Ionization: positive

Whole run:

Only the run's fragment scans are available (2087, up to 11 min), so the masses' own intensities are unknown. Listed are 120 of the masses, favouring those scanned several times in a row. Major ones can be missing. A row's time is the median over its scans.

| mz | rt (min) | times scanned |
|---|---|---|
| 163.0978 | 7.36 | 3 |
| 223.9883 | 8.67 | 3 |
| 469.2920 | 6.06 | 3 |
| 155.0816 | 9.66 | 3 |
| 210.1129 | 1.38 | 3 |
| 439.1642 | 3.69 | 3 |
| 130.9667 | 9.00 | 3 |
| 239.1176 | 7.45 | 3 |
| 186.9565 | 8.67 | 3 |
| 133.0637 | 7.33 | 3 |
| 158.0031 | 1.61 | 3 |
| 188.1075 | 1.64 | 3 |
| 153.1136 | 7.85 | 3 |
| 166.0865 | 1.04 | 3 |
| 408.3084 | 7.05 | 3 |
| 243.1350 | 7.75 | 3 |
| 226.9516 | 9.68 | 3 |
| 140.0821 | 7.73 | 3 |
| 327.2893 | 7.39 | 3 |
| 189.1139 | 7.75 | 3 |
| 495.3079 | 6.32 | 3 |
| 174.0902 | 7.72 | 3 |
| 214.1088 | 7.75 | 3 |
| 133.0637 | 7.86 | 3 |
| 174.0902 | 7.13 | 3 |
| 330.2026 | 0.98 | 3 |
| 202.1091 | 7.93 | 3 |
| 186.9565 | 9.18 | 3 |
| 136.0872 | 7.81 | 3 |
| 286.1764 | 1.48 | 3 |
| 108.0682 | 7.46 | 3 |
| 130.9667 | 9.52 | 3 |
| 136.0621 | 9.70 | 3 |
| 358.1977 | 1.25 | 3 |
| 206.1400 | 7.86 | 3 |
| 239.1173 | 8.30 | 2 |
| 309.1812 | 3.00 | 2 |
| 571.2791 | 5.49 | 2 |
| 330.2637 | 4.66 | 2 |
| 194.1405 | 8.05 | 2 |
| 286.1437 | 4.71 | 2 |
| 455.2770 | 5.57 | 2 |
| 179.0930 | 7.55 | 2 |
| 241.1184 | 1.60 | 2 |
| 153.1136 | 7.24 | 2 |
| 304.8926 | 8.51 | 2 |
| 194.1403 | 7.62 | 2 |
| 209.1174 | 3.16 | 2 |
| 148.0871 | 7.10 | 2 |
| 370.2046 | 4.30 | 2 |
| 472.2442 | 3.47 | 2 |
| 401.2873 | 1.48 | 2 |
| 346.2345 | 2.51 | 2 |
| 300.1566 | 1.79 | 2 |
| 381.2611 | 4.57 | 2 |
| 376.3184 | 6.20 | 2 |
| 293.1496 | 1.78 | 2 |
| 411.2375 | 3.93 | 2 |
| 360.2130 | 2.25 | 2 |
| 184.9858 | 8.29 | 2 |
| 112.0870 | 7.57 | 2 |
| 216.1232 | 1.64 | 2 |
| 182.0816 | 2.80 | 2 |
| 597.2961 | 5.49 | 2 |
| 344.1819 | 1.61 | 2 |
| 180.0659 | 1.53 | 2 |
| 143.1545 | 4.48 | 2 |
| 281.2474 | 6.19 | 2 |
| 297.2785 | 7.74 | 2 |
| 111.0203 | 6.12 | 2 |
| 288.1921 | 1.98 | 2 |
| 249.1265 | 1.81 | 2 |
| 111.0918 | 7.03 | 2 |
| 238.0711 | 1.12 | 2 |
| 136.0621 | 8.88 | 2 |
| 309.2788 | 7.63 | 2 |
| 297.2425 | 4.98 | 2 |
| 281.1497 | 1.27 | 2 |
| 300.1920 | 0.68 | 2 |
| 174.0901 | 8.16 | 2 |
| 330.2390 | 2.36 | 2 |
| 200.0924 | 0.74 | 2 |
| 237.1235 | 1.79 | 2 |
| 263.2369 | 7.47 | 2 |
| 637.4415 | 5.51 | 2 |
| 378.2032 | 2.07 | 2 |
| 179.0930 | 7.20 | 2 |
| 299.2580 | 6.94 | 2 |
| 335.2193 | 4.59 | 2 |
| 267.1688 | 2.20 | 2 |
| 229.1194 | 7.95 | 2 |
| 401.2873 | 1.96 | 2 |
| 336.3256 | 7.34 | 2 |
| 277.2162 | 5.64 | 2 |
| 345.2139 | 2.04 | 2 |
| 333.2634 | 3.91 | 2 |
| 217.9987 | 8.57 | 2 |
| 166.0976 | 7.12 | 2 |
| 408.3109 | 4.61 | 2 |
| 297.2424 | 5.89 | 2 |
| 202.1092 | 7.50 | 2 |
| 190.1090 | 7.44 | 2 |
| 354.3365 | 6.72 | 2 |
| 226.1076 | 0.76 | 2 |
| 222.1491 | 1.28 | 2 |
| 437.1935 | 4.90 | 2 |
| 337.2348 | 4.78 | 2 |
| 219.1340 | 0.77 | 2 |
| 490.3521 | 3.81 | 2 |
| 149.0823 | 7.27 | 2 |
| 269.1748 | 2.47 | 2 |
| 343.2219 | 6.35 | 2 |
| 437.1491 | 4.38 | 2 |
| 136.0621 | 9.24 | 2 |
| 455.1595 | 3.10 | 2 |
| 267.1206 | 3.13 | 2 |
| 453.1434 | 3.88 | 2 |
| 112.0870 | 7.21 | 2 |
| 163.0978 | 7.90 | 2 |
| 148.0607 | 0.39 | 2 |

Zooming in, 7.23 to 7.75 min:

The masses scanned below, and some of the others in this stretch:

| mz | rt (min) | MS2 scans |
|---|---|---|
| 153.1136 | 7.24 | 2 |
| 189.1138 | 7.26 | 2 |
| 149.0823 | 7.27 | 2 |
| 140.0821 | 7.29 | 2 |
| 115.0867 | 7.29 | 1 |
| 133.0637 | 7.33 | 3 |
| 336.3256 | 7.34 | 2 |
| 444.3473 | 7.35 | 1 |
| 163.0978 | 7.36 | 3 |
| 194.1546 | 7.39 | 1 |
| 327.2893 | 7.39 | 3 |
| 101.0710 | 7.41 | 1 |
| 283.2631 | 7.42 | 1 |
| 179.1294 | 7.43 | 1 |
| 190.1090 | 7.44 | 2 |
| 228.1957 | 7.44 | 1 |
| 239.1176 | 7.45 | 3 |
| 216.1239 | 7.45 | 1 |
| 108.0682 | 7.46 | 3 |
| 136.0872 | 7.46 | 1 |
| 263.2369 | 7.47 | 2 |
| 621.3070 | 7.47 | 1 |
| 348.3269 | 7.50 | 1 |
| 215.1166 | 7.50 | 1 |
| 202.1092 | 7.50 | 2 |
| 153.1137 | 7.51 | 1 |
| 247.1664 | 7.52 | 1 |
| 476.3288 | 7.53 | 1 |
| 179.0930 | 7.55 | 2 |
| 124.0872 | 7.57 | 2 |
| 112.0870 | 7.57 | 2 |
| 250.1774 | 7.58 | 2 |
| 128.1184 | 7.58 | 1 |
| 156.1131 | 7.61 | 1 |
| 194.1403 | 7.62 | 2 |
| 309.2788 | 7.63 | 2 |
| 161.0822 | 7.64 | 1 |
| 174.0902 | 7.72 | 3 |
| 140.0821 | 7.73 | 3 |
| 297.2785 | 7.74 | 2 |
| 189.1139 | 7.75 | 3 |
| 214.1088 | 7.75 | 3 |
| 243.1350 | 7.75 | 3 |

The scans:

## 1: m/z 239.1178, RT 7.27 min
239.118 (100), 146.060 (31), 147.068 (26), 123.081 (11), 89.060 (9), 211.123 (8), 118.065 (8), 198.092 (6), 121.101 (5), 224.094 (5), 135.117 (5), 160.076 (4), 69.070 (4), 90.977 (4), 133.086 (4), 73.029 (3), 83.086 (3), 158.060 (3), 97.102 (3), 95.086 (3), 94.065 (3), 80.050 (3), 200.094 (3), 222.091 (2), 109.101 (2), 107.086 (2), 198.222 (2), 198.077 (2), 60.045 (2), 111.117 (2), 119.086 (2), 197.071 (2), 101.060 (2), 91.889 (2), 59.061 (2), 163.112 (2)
C15H15N2O+; most likely C15H14N2O as [M+H]+. No structure assigned. A better scan would help confirm this.
Peak formulas, by exact mass: 239.118: C15H15N2O+ precursor | 224.094: C14H12N2O+• | 222.091: C15H12NO+ loss of NH3 | 211.123: C14H15N2+ loss of CO | 198.092: C13H12NO+ loss of C2H3N | 197.071: C12H9N2O+ loss of C3H6 | 160.076: C10H10NO+ loss of C5H5N | 158.060: C10H8NO+ loss of C5H7N | 147.068: C9H9NO+• | 146.060: C9H8NO+ loss of C6H7N | 123.081: C8H11O+ | 119.086: C9H11+ | 118.065: C8H8N+ | 107.086: C8H11+ | 95.086: C7H11+ | 94.065: C6H8N+ | 80.050: C5H6N+ | 69.070: C5H9+ | 60.045: C2H6NO+ | 59.061: C2H7N2+
Chance of each structure for C15H14N2O [M+H]+: 0.09 1-methyl-3-(pyridin-4-ylmethyl)-3H-indol-2-one, CN1C(=O)C(Cc2ccncc2)c2ccccc21 | 0.03 1-methyl-3-(pyridin-3-ylmethyl)-3H-indol-2-one, CN1C(=O)C(Cc2cccnc2)c2ccccc21 | 0.88 not listed

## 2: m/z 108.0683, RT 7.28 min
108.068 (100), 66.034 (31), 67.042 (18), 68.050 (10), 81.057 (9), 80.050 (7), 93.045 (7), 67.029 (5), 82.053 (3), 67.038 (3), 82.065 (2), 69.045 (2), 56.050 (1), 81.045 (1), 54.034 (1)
Mass differences fit HCN to 81.057. Small ions: 93.045 C5H5N2+, 80.050 C5H6N+, 69.045 C3H5N2+, 68.050 C4H6N+, 67.029 C3H3N2+, 66.034 C4H4N+. No formula scored well. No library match.

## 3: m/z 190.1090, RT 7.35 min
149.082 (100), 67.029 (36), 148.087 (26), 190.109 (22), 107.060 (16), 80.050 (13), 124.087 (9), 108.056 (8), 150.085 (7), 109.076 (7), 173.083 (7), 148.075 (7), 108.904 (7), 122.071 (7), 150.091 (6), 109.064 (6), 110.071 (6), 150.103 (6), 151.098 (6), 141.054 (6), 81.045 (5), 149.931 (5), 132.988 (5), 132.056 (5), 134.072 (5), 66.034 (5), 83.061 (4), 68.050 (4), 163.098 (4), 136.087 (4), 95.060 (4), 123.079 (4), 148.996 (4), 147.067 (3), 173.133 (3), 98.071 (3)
Composition C9H12N5+; not identified further.
Peak formulas, by exact mass: 190.109: C9H12N5+ precursor | 173.083: C9H9N4+ loss of NH3 | 151.098: C7H11N4+ loss of C2HN | 150.103: C8H12N3+ loss of CN2 | 149.082: C7H9N4+ loss of C2H3N | 148.087: C8H10N3+ loss of CH2N2 | 134.072: C7H8N3+ loss of C2H4N2 | 132.056: C7H6N3+ loss of C2H6N2 | 124.087: C6H10N3+ loss of C3H2N2 | 122.071: C6H8N3+ loss of C3H4N2 | 110.071: C5H8N3+ loss of C4H4N2 | 109.076: C6H9N2+ loss of C3H3N3 | 108.056: C5H6N3+ loss of C4H6N2 | 107.060: C6H7N2+ loss of C3H5N3 | 83.061: C4H7N2+ | 81.045: C4H5N2+ | 80.050: C5H6N+ | 68.050: C4H6N+ | 67.029: C3H3N2+ | 66.034: C4H4N+

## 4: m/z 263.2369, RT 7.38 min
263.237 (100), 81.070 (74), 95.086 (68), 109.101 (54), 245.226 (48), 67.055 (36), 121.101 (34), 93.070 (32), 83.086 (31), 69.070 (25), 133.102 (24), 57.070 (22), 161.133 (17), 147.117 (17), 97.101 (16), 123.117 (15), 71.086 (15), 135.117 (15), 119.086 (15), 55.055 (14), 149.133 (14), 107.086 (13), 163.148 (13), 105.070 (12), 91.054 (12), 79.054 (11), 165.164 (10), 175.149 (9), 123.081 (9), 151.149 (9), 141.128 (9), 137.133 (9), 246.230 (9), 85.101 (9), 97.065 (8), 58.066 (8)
Composition C18H31O+; not identified further. Class: Fatty Acyls.
Peak formulas, by exact mass: 263.237: C18H31O+ precursor | 245.226: C18H29+ loss of H2O | 175.149: C13H19+ loss of C5H12O | 165.164: C12H21+ loss of C6H10O | 163.148: C12H19+ | 161.133: C12H17+ | 151.149: C11H19+ | 149.133: C11H17+ | 147.117: C11H15+ | 141.128: C9H17O+ | 137.133: C10H17+ | 135.117: C10H15+ | 133.102: C10H13+ | 123.117: C9H15+ | 123.081: C8H11O+ | 121.101: C9H13+ | 119.086: C9H11+ | 109.101: C8H13+ | 107.086: C8H11+ | 105.070: C8H9+ | 97.101: C7H13+ | 97.065: C6H9O+ | 95.086: C7H11+ | 93.070: C7H9+ | 91.054: C7H7+ | 85.101: C6H13+ | 83.086: C6H11+ | 81.070: C6H9+ | 79.054: C6H7+ | 71.086: C5H11+ | 69.070: C5H9+ | 67.055: C5H7+ | 57.070: C4H9+ | 55.055: C4H7+

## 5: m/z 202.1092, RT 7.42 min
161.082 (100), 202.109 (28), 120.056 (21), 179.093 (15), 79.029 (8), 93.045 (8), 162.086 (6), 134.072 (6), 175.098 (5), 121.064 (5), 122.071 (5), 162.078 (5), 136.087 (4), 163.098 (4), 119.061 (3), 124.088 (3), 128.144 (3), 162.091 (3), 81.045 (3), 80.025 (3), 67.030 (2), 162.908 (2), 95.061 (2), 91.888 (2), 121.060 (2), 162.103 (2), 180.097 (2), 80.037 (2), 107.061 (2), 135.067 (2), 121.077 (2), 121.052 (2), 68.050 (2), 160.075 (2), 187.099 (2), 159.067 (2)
Composition C10H12N5+; not identified further.
Peak formulas, by exact mass: 202.109: C10H12N5+ precursor | 175.098: C9H11N4+ loss of HCN | 162.078: C7H8N5+ loss of C3H4 | 161.082: C8H9N4+ loss of C2H3N | 136.087: C7H10N3+ loss of C3H2N2 | 134.072: C7H8N3+ loss of C3H4N2 | 122.071: C6H8N3+ loss of C4H4N2 | 120.056: C6H6N3+ loss of C4H6N2 | 93.045: C5H5N2+ | 79.029: C4H3N2+

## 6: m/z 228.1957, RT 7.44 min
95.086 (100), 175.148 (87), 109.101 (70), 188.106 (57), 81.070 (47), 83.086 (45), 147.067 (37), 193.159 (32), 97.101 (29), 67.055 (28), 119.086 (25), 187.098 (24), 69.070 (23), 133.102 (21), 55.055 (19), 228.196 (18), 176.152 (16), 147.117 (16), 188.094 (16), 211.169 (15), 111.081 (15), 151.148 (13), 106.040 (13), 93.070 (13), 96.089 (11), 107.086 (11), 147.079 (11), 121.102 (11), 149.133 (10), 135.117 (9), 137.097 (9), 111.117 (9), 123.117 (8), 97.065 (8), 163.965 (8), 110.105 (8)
Composition C13H26NO2+; not identified further. Class: Fatty Acyls.
Peak formulas, by exact mass: 228.196: C13H26NO2+ precursor | 211.169: C13H23O2+ loss of NH3 | 193.159: C13H21O+ loss of H2O + NH3 | 175.148: C13H19+ loss of 2 H2O + NH3 | 151.148: C11H19+ loss of C2H7NO2 | 149.133: C11H17+ | 147.117: C11H15+ | 135.117: C10H15+ | 133.102: C10H13+ | 123.117: C9H15+ | 121.102: C9H13+ | 119.086: C9H11+ | 111.117: C8H15+ | 111.081: C7H11O+ | 109.101: C8H13+ | 107.086: C8H11+ | 97.101: C7H13+ | 97.065: C6H9O+ | 95.086: C7H11+ | 93.070: C7H9+ | 83.086: C6H11+ | 81.070: C6H9+ | 69.070: C5H9+ | 67.055: C5H7+ | 55.055: C4H7+

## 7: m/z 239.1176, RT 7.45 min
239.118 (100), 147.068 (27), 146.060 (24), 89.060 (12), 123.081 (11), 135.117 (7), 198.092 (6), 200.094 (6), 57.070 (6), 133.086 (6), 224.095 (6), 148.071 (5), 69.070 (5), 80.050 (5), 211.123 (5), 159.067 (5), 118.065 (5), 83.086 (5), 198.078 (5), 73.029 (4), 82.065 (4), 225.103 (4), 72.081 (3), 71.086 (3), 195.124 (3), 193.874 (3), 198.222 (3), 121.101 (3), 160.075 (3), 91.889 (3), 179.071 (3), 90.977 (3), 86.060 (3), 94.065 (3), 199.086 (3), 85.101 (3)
Best ion formula, uncertain: C15H15N2O+.
Peak formulas, by exact mass: 239.118: C15H15N2O+ precursor | 225.103: C14H13N2O+ loss of CH2 | 224.095: C14H12N2O+• | 211.123: C14H15N2+ loss of CO | 200.094: C12H12N2O+• | 198.092: C13H12NO+ loss of C2H3N | 160.075: C10H10NO+ loss of C5H5N | 147.068: C9H9NO+• | 146.060: C9H8NO+ loss of C6H7N | 123.081: C8H11O+ | 118.065: C8H8N+ | 94.065: C6H8N+ | 86.060: C4H8NO+ | 82.065: C5H8N+ | 80.050: C5H6N+ | 69.070: C5H9+ | 57.070: C4H9+

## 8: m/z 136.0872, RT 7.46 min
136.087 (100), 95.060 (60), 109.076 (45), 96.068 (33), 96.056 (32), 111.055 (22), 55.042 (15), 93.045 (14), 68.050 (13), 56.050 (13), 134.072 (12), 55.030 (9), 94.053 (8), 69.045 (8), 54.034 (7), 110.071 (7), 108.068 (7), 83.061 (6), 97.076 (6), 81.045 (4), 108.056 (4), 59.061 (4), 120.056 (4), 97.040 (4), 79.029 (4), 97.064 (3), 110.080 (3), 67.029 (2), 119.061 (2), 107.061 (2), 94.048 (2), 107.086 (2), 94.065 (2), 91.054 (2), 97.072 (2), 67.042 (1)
Composition C7H10N3+; not identified further.
Peak formulas, by exact mass: 136.087: C7H10N3+ precursor | 120.056: C6H6N3+ loss of CH4 | 119.061: C7H7N2+ loss of NH3 | 110.071: C5H8N3+ loss of C2H2 | 109.076: C6H9N2+ loss of HCN | 108.068: C6H8N2+• | 108.056: C5H6N3+ loss of C2H4 | 97.076: C5H9N2+ loss of C2HN | 96.056: C4H6N3+ loss of C3H4 | 95.060: C5H7N2+ loss of C2H3N | 94.053: C5H6N2+• | 93.045: C5H5N2+ loss of C2H5N | 83.061: C4H7N2+ loss of C3H3N | 81.045: C4H5N2+ loss of C3H5N | 79.029: C4H3N2+ loss of C3H7N | 69.045: C3H5N2+ loss of C4H5N | 68.050: C4H6N+ loss of C3H4N2 | 67.029: C3H3N2+ loss of C4H7N | 59.061: C2H7N2+ loss of C5H3N | 56.050: C3H6N+ loss of C4H4N2 | 55.030: C2H3N2+ loss of C5H7N | 54.034: C3H4N+ loss of C4H6N2

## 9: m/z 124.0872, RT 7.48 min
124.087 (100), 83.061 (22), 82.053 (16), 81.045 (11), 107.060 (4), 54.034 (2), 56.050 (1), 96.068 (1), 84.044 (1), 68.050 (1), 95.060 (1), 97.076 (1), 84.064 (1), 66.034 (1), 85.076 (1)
Composition C6H10N3+; not identified further.
Peak formulas, by exact mass: 124.087: C6H10N3+ precursor | 107.060: C6H7N2+ loss of NH3 | 97.076: C5H9N2+ loss of HCN | 95.060: C5H7N2+ loss of CH3N | 83.061: C4H7N2+ loss of C2H3N | 81.045: C4H5N2+ loss of C2H5N | 68.050: C4H6N+ loss of C2H4N2 | 56.050: C3H6N+ loss of C3H4N2 | 54.034: C3H4N+ loss of C3H6N2

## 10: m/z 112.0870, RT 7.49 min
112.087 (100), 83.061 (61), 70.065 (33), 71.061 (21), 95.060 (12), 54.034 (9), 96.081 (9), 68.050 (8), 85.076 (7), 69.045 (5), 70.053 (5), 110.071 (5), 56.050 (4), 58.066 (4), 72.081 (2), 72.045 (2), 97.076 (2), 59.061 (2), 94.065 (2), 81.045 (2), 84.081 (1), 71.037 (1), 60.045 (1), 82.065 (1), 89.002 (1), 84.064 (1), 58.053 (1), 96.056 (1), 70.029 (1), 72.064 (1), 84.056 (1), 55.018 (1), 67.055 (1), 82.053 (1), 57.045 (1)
Composition C5H10N3+; not identified further.
Peak formulas, by exact mass: 112.087: C5H10N3+ precursor | 95.060: C5H7N2+ loss of NH3 | 85.076: C4H9N2+ loss of HCN | 83.061: C4H7N2+ loss of CH3N | 72.081: C4H10N+ loss of CN2 | 71.061: C3H7N2+ loss of C2H3N | 70.065: C4H8N+ loss of CH2N2 | 69.045: C3H5N2+ loss of C2H5N | 68.050: C4H6N+ loss of CH4N2 | 58.066: C3H8N+ loss of C2H2N2 | 56.050: C3H6N+ loss of C2H4N2 | 54.034: C3H4N+ loss of C2H6N2

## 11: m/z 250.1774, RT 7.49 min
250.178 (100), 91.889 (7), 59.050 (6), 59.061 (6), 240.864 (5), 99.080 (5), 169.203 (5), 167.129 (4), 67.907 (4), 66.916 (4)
Composition C13H25NNaO2+; not identified further. Another ion of the same compound would help confirm this.

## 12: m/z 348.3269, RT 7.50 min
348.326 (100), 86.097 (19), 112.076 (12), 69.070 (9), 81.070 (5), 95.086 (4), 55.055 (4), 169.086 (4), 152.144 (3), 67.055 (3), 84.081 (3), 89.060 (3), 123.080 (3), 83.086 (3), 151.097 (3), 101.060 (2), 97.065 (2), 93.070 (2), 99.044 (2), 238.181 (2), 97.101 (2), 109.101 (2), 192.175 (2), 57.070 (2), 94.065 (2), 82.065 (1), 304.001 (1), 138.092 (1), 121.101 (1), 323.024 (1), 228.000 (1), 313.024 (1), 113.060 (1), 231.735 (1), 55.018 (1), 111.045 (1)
Best ion formula, uncertain: C23H42NO+. A better scan would help confirm this.
Peak formulas, by exact mass: 348.326: C23H42NO+ precursor | 192.175: C13H22N+ | 152.144: C10H18N+ | 138.092: C8H12NO+ | 123.080: C8H11O+ | 121.101: C9H13+ | 112.076: C6H10NO+ | 109.101: C8H13+ | 97.101: C7H13+ | 97.065: C6H9O+ | 95.086: C7H11+ | 94.065: C6H8N+ | 93.070: C7H9+ | 86.097: C5H12N+ | 84.081: C5H10N+ | 83.086: C6H11+ | 82.065: C5H8N+ | 81.070: C6H9+ | 69.070: C5H9+ | 67.055: C5H7+ | 57.070: C4H9+ | 55.055: C4H7+ | 55.018: C3H3O+

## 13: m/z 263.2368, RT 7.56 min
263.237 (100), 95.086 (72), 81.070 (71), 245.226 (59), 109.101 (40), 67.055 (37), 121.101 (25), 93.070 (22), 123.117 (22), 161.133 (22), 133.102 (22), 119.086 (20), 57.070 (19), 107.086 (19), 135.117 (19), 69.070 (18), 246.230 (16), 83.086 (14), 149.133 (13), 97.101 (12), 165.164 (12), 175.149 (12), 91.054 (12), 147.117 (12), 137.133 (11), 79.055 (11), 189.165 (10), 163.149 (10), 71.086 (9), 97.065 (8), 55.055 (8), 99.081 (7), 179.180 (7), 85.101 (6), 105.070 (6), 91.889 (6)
Composition C18H31O+; not identified further. Class: Fatty Acyls.
Peak formulas, by exact mass: 263.237: C18H31O+ precursor | 245.226: C18H29+ loss of H2O | 189.165: C14H21+ loss of C4H10O | 179.180: C13H23+ loss of C5H8O | 175.149: C13H19+ loss of C5H12O | 165.164: C12H21+ loss of C6H10O | 163.149: C12H19+ | 161.133: C12H17+ | 149.133: C11H17+ | 147.117: C11H15+ | 137.133: C10H17+ | 135.117: C10H15+ | 133.102: C10H13+ | 123.117: C9H15+ | 121.101: C9H13+ | 119.086: C9H11+ | 109.101: C8H13+ | 107.086: C8H11+ | 105.070: C8H9+ | 99.081: C6H11O+ | 97.101: C7H13+ | 97.065: C6H9O+ | 95.086: C7H11+ | 93.070: C7H9+ | 91.054: C7H7+ | 85.101: C6H13+ | 83.086: C6H11+ | 81.070: C6H9+ | 79.055: C6H7+ | 71.086: C5H11+ | 69.070: C5H9+ | 67.055: C5H7+ | 57.070: C4H9+ | 55.055: C4H7+

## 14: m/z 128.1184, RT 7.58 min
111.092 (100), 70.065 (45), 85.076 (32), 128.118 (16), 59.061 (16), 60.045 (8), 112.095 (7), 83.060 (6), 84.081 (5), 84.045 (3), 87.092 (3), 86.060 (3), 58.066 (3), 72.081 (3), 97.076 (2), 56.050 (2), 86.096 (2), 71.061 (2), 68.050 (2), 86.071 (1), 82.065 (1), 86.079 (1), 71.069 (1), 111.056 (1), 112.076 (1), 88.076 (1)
Composition C6H14N3+; not identified further.
Peak formulas, by exact mass: 128.118: C6H14N3+ precursor | 111.092: C6H11N2+ loss of NH3 | 85.076: C4H9N2+ loss of C2H5N | 84.081: C5H10N+ loss of CH4N2 | 83.060: C4H7N2+ loss of C2H7N | 70.065: C4H8N+ loss of C2H6N2 | 59.061: C2H7N2+ loss of C4H7N
Chance of each structure for C6H13N3 [M+H]+: 0.10 2-(2-methyl-4,5-dihydroimidazol-1-yl)ethanamine, CC1=NCCN1CCN | 0.90 not listed

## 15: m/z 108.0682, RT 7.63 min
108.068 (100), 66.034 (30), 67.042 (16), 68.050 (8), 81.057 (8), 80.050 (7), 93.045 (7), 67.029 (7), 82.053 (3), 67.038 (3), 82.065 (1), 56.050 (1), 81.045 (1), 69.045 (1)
Mass differences fit HCN to 81.057. Small ions: 93.045 C5H5N2+, 80.050 C5H6N+, 68.050 C4H6N+, 67.029 C3H3N2+, 66.034 C4H4N+. No formula scored well. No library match.

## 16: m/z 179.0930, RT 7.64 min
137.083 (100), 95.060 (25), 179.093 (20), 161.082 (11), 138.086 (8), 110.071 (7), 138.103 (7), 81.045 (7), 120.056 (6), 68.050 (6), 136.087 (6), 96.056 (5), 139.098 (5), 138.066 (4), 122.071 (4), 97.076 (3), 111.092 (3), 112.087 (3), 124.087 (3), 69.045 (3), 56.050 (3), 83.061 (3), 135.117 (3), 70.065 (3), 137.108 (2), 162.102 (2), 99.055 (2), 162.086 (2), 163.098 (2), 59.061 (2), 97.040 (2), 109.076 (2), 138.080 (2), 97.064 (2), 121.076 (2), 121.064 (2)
Composition C8H11N4O+; not identified further.
Peak formulas, by exact mass: 179.093: C8H11N4O+ precursor | 161.082: C8H9N4+ loss of H2O | 138.066: C6H8N3O+ loss of C2H3N | 137.083: C6H9N4+ loss of C2H2O | 136.087: C7H10N3+ loss of HNCO | 122.071: C6H8N3+ loss of C2H3NO | 120.056: C6H6N3+ loss of C2H5NO | 110.071: C5H8N3+ loss of C3H3NO | 96.056: C4H6N3+ loss of C4H5NO | 95.060: C5H7N2+ loss of C3H4N2O | 81.045: C4H5N2+ loss of C4H6N2O | 68.050: C4H6N+

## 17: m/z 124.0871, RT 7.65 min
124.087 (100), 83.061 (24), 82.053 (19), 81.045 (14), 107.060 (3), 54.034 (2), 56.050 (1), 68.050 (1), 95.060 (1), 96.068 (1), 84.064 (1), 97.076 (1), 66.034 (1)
Composition C6H10N3+; not identified further.
Peak formulas, by exact mass: 124.087: C6H10N3+ precursor | 107.060: C6H7N2+ loss of NH3 | 95.060: C5H7N2+ loss of CH3N | 83.061: C4H7N2+ loss of C2H3N | 81.045: C4H5N2+ loss of C2H5N | 68.050: C4H6N+ loss of C2H4N2 | 56.050: C3H6N+ loss of C3H4N2 | 54.034: C3H4N+ loss of C3H6N2

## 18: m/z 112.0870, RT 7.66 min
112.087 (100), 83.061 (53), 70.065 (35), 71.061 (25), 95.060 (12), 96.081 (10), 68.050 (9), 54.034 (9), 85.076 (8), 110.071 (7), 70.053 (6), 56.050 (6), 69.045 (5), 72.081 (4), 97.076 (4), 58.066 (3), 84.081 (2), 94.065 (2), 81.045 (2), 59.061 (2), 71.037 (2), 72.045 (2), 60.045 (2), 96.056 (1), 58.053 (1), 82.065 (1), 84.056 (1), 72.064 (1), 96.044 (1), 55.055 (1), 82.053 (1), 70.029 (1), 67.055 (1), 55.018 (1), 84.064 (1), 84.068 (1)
Composition C5H10N3+; not identified further.
Peak formulas, by exact mass: 112.087: C5H10N3+ precursor | 95.060: C5H7N2+ loss of NH3 | 85.076: C4H9N2+ loss of HCN | 83.061: C4H7N2+ loss of CH3N | 81.045: C4H5N2+ loss of CH5N | 72.081: C4H10N+ loss of CN2 | 71.061: C3H7N2+ loss of C2H3N | 70.065: C4H8N+ loss of CH2N2 | 69.045: C3H5N2+ loss of C2H5N | 68.050: C4H6N+ loss of CH4N2 | 58.066: C3H8N+ loss of C2H2N2 | 56.050: C3H6N+ loss of C2H4N2 | 54.034: C3H4N+ loss of C2H6N2

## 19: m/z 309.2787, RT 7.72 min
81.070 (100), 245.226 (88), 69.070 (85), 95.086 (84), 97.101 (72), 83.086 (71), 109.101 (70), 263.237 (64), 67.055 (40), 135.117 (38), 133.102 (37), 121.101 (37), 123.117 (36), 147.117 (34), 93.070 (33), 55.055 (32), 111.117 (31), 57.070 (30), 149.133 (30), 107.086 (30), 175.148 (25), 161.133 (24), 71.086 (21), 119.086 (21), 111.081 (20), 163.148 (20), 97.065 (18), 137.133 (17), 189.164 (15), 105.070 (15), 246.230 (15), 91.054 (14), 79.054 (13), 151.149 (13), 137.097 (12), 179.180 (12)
C20H37O2+; most likely C20H36O2 as [M+H]+. No structure assigned. Class: Fatty Acyls.
Peak formulas, by exact mass: 263.237: C18H31O+ loss of C2H6O | 245.226: C18H29+ | 179.180: C13H23+ | 163.148: C12H19+ | 161.133: C12H17+ | 151.149: C11H19+ | 149.133: C11H17+ | 147.117: C11H15+ | 137.133: C10H17+ | 137.097: C9H13O+ | 135.117: C10H15+ | 133.102: C10H13+ | 123.117: C9H15+ | 121.101: C9H13+ | 119.086: C9H11+ | 111.117: C8H15+ | 111.081: C7H11O+ | 109.101: C8H13+ | 107.086: C8H11+ | 105.070: C8H9+ | 97.101: C7H13+ | 97.065: C6H9O+ | 95.086: C7H11+ | 93.070: C7H9+ | 91.054: C7H7+ | 83.086: C6H11+ | 81.070: C6H9+ | 79.054: C6H7+ | 71.086: C5H11+ | 69.070: C5H9+ | 67.055: C5H7+ | 57.070: C4H9+ | 55.055: C4H7+

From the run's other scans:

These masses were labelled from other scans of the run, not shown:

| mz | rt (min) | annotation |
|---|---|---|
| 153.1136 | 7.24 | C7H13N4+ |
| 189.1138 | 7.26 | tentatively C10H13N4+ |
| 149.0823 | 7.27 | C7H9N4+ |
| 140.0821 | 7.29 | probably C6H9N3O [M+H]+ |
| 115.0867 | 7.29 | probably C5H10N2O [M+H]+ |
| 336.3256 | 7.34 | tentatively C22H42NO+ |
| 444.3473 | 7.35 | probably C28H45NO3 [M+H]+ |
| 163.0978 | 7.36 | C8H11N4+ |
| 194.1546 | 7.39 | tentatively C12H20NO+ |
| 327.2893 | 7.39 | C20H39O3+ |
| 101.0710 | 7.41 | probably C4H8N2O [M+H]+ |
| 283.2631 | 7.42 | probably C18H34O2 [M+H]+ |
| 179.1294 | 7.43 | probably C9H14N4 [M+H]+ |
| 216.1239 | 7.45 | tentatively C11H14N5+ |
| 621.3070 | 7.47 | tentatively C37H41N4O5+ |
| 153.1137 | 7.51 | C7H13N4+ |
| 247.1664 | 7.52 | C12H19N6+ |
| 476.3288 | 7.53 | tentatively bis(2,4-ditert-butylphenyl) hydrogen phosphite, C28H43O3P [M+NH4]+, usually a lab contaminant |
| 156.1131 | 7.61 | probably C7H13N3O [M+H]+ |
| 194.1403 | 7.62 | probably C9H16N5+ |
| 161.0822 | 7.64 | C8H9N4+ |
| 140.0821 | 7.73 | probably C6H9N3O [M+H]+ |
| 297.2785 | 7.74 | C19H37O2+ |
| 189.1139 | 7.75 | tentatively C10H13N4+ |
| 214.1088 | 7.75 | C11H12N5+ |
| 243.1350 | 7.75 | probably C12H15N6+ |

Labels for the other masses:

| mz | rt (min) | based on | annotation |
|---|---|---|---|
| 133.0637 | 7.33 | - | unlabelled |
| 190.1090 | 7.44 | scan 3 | C9H12N5+ |
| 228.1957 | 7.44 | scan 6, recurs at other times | C13H26NO2+ (perhaps background, or a peak's tail) |
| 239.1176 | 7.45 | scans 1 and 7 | probably C15H14N2O [M+H]+ |
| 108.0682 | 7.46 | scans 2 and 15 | unlabelled |
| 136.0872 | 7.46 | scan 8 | C7H10N3+ |
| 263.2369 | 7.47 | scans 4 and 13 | C18H31O+ |
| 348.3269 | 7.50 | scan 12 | tentatively C23H42NO+ |
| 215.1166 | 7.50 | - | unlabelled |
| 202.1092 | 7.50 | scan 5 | C10H12N5+ |
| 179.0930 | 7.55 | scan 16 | C8H11N4O+ |
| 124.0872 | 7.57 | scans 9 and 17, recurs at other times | C6H10N3+ (perhaps background, or a peak's tail) |
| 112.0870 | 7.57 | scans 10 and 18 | C5H10N3+ |
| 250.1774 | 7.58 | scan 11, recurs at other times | probably C13H25NNaO2+ (perhaps background, or a peak's tail) |
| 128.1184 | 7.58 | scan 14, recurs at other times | C6H14N3+ (perhaps background, or a peak's tail) |
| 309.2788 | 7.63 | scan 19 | probably C20H36O2 [M+H]+ |
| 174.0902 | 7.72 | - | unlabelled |